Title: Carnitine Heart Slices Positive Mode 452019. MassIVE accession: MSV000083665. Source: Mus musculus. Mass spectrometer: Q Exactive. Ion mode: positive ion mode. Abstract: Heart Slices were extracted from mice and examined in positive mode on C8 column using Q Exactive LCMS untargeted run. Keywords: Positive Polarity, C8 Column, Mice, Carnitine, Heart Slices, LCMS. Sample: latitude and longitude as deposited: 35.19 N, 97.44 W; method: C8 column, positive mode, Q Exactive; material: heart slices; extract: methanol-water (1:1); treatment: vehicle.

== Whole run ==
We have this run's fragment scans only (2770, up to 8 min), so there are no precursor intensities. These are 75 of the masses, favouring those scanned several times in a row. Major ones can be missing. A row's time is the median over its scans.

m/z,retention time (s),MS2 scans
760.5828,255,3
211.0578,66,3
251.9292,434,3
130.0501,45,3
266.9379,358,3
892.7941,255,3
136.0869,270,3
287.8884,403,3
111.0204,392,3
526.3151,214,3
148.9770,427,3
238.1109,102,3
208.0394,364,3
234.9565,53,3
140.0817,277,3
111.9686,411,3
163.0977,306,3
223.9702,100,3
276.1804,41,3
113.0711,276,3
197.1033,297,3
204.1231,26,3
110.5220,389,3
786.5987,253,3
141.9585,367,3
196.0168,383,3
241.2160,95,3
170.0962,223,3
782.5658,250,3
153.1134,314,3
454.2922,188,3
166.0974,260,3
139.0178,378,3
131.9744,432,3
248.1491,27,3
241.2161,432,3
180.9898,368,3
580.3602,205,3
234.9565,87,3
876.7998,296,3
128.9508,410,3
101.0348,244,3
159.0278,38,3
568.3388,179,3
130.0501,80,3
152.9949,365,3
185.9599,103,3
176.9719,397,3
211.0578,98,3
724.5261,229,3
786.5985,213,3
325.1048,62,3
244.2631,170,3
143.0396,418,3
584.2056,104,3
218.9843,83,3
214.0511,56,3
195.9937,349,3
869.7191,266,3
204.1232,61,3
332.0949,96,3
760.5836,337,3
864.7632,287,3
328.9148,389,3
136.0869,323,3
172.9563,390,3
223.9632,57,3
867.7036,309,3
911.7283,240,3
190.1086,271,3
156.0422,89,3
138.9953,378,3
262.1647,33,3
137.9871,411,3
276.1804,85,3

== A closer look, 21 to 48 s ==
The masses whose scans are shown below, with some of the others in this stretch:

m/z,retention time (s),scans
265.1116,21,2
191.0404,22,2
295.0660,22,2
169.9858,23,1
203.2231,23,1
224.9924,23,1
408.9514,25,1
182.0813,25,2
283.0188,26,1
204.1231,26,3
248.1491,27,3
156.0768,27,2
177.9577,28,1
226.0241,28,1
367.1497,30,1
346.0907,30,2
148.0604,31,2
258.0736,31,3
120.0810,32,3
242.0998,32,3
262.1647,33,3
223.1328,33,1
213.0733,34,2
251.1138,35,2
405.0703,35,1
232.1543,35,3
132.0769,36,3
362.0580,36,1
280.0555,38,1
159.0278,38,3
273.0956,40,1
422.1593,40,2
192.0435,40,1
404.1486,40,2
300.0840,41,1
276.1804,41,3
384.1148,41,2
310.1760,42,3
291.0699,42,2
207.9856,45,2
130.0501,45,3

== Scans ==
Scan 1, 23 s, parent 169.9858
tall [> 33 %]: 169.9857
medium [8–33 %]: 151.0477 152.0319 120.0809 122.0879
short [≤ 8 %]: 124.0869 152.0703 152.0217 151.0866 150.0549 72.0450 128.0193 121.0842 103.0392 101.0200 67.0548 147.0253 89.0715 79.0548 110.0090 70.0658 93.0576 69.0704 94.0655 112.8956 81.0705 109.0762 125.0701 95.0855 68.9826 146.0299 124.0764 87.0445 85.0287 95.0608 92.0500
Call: Formula: undetermined. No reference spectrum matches.

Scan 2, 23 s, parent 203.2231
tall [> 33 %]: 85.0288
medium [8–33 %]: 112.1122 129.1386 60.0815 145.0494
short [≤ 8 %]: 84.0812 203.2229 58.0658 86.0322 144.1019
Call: Composition C10H27N4+; not identified further. Some main peaks are unassigned, so the spectrum may be mixed.

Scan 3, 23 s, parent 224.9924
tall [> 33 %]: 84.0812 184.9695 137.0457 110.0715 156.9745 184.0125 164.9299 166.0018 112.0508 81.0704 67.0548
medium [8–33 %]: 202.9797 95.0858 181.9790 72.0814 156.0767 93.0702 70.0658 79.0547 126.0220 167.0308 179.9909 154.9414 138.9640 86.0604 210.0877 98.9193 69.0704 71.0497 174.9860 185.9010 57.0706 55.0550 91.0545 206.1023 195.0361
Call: Likely inorganic or metal-containing ion. This scan alone may not settle the call.

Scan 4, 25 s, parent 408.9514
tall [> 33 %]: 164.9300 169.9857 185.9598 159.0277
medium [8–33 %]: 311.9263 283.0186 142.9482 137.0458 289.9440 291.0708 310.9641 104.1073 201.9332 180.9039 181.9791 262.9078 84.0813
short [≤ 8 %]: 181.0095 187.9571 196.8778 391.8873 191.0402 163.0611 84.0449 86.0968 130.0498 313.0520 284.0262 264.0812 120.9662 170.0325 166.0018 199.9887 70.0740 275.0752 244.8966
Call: Likely inorganic or metal-containing ion.

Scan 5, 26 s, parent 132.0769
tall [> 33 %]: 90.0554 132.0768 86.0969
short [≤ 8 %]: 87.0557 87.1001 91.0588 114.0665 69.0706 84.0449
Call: Likely Creatine, CN(CC(=O)O)C(=N)N (C4H9N3O2, [M+H]+). Class: Carboxylic acids and derivatives.
Peak formulas, by exact mass: 87.0557 C3H7N2O+ (CH3NO lost) | 90.0554 C3H8NO2+ (CH2N2 lost) | 132.0768 C4H10N3O2+ precursor
Possible structures for C4H9N3O2 [M+H]+ (probability): Creatine, CN(CC(=O)O)C(=N)N 89% | something else 11%

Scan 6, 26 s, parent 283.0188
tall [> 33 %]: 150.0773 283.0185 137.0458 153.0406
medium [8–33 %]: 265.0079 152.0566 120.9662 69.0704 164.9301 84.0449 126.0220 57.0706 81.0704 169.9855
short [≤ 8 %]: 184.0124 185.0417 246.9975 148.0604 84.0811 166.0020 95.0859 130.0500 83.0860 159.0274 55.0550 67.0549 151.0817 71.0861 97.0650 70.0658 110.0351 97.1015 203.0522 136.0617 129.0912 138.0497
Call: Likely formula C6H13O9P ([M+Na]+, ion C6H13NaO9P+).
Peak formulas, by exact mass: 55.0550 C4H7+ | 57.0706 C4H9+ | 67.0549 C5H7+ | 69.0704 C5H9+ | 97.0650 C6H9O+ | 137.0458 C4H9O5+ (C2H4NaO4P lost) | 153.0406 C4H9O6+ (C2H4NaO3P lost) | 159.0274 C4H8NaO5+ (C2H5O4P lost) | 185.0417 C6H10NaO5+ (H3PO4 lost) | 265.0079 C6H11NaO8P+ (H2O lost) | 283.0185 C6H13NaO9P+ precursor
Possible structures for C6H13O9P [M+Na]+ (probability): Glucose 6-phosphate, O=P(O)(O)OCC1OC(O)C(O)C(O)C1O 18% | O=CC(O)C(O)C(OP(=O)(O)O)C(O)CO 5% | O=P(O)(O)OC1C(CO)OC(O)C(O)C1O 4% | something else 73%

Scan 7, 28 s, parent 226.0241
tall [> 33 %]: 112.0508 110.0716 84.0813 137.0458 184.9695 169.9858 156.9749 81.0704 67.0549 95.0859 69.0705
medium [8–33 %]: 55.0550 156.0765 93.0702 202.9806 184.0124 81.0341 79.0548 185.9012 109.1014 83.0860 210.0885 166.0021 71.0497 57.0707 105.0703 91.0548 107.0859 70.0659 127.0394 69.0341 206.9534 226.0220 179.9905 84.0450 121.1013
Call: Low-mass fragments fit 112.0508 C4H6N3O+. Formula: undetermined. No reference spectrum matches.

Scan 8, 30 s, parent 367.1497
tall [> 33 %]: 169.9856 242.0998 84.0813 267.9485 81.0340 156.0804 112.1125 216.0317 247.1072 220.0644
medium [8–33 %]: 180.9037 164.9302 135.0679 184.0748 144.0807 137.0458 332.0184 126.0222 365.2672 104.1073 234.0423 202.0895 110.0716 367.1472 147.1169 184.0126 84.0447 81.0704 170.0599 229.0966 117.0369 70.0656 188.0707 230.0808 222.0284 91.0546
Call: Low-mass fragments fit 147.1169 C11H15+, 144.0807 C10H10N+, 112.1125 C7H14N+, 110.0716 C5H8N3+, 104.1073 C5H14NO+, 91.0546 C7H7+, 84.0813 C5H10N+, 84.0447 C4H6NO+, 81.0704 C6H9+, 81.0340 C5H5O+, 70.0656 C4H8N+. Formula: undetermined. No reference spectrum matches.

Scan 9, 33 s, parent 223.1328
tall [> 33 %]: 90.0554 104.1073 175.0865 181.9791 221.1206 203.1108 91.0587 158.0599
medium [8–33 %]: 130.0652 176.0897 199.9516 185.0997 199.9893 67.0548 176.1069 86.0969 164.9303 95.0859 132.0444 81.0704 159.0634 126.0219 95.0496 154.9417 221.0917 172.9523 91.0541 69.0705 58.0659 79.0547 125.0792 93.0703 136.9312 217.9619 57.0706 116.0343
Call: Low-mass fragments fit 104.1073 C5H14NO+, 95.0859 C7H11+, 95.0496 C6H7O+, 93.0703 C7H9+, 91.0541 C7H7+, 86.0969 C5H12N+, 81.0704 C6H9+, 79.0547 C6H7+, 69.0705 C5H9+, 67.0548 C5H7+, 58.0659 C3H8N+, 57.0706 C4H9+. Formula: undetermined. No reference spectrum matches.

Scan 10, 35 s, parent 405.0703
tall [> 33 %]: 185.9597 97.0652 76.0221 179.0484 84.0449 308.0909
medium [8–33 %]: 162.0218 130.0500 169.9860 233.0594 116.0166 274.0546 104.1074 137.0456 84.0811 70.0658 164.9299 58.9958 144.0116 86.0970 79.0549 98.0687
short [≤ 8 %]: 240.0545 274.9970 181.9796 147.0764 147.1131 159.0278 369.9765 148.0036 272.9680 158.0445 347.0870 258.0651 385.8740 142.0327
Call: Low-mass fragments fit 147.1131 C6H15N2O2+, 147.0764 C5H11N2O3+, 130.0500 C5H8NO3+, 104.1074 C5H14NO+, 97.0652 C6H9O+, 86.0970 C5H12N+, 84.0811 C5H10N+, 84.0449 C4H6NO+, 79.0549 C6H7+, 70.0658 C4H8N+. Formula: undetermined. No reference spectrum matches.

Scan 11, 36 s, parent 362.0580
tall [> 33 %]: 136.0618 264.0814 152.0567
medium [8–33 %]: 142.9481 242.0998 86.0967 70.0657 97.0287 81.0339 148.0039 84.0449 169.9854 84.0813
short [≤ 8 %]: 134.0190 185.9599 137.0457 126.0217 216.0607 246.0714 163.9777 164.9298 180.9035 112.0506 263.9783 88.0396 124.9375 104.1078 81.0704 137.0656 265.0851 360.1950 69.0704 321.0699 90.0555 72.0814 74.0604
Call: Mass differences fit H3PO4 to 264.0814. Low-mass fragments fit 97.0287 C5H5O2+, 86.0967 C5H12N+, 84.0813 C5H10N+, 84.0449 C4H6NO+, 81.0339 C5H5O+, 70.0657 C4H8N+. Formula: undetermined. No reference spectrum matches.

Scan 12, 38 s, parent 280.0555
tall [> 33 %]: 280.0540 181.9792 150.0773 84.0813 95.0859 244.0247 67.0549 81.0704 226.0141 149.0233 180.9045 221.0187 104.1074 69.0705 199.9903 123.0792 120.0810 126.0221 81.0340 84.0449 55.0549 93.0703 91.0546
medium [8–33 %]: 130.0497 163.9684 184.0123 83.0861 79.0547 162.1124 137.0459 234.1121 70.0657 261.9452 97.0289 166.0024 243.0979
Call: Low-mass fragments fit 130.0497 C5H8NO3+, 97.0289 C5H5O2+, 84.0449 C4H6NO+, 81.0340 C5H5O+, 79.0547 C6H7+, 70.0657 C4H8N+, 69.0705 C5H9+, 67.0549 C5H7+, 55.0549 C4H7+. Formula: undetermined. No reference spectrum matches.

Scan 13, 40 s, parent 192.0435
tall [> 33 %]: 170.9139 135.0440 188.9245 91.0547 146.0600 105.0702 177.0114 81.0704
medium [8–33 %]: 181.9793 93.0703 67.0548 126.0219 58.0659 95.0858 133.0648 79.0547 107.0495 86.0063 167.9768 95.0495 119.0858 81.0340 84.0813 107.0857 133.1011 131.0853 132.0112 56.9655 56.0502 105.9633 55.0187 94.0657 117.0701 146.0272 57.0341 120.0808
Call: Low-mass fragments fit 117.0701 C9H9+, 95.0495 C6H7O+, 94.0657 C6H8N+, 84.0813 C5H10N+, 81.0704 C6H9+, 81.0340 C5H5O+, 79.0547 C6H7+, 67.0548 C5H7+, 58.0659 C3H8N+, 57.0341 C3H5O+, 56.0502 C3H6N+, 55.0187 C3H3O+. Formula: undetermined. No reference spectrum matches.

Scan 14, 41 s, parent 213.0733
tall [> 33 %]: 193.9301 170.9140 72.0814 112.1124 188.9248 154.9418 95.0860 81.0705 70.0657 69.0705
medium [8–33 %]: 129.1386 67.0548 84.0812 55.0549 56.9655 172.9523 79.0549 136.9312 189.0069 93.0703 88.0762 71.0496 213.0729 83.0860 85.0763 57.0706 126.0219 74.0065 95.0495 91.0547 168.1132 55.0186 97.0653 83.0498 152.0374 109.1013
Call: Low-mass fragments fit 97.0653 C6H9O+, 83.0860 C6H11+, 83.0498 C5H7O+, 81.0705 C6H9+, 71.0496 C4H7O+, 69.0705 C5H9+, 67.0548 C5H7+, 57.0706 C4H9+, 55.0549 C4H7+, 55.0186 C3H3O+. Formula: undetermined. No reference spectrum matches.

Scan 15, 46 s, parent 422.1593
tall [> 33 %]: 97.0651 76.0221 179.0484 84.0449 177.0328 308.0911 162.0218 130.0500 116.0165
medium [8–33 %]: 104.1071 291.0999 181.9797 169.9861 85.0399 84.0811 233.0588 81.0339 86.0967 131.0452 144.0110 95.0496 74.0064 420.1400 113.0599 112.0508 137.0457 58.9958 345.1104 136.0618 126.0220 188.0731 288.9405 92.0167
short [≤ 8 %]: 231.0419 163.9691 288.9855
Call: Likely formula C16H27N3O8S ([M+H]+, ion C16H28N3O8S+). Class: Carboxylic acids and derivatives.
Peak formulas, by exact mass: 58.9958 C2H3S+ | 74.0064 C2H4NS+ | 76.0221 C2H6NS+ | 81.0339 C5H5O+ | 84.0449 C4H6NO+ | 84.0811 C5H10N+ | 85.0399 C3H5N2O+ | 86.0967 C5H12N+ | 92.0167 C2H6NOS+ | 95.0496 C6H7O+ | 97.0651 C6H9O+ | 104.1071 C5H14NO+ | 112.0508 C4H6N3O+ | 113.0599 C6H9O2+ | 116.0165 C4H6NOS+ | 126.0220 C2H8NO3S+ | 130.0500 C5H8NO3+ | 131.0452 C4H7N2O3+ | 136.0618 C4H10NO4+ | 137.0457 C4H9O5+ | 144.0110 C5H6NO2S+ | 177.0328 C5H9N2O3S+ | 179.0484 C5H11N2O3S+ | 233.0588 C8H13N2O4S+ (C8H15NO4 lost) | 308.0911 C10H18N3O6S+ (C6H10O2 lost)
Possible structures for C16H27N3O8S [M+H]+ (probability): CCC(O)C(CC=O)SCC(NC(=O)CCC(N)C(=O)O)C(=O)NCC(=O)O (in silico) 13% | something else 87%

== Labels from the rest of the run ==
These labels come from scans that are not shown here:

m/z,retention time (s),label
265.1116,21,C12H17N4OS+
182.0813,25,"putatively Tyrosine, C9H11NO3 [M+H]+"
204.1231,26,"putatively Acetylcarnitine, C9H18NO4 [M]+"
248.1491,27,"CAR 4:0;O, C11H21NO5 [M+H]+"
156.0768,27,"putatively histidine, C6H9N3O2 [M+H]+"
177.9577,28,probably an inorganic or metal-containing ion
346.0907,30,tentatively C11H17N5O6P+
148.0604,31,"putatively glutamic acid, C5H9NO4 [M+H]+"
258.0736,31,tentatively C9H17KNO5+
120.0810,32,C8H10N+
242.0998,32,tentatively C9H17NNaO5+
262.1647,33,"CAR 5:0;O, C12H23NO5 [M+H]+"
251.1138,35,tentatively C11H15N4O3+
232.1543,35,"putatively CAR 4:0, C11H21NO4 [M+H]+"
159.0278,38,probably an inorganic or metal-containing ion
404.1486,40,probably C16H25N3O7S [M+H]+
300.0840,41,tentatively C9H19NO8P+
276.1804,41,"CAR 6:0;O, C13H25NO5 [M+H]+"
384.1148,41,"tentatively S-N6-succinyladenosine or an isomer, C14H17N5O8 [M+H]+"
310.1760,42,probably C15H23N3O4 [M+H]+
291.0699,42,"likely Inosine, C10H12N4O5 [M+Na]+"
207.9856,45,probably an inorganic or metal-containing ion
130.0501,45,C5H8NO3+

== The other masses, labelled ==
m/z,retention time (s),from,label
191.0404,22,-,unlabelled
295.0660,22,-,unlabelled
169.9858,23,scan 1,unlabelled
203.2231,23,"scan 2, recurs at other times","probably C10H27N4+ (the spectrum may be mixed) (perhaps background, or a peak's tail)"
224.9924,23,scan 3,probably an inorganic or metal-containing ion
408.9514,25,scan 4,probably an inorganic or metal-containing ion
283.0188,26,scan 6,probably C6H13O9P [M+Na]+
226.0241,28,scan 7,unlabelled
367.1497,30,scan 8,unlabelled
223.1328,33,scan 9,unlabelled
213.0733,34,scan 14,unlabelled
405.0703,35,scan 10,unlabelled
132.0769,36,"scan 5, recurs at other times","likely Creatine, C4H9N3O2 [M+H]+ (perhaps background, or a peak's tail)"
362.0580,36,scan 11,unlabelled
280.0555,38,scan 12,unlabelled
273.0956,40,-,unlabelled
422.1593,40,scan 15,probably C16H27N3O8S [M+H]+
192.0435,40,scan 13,unlabelled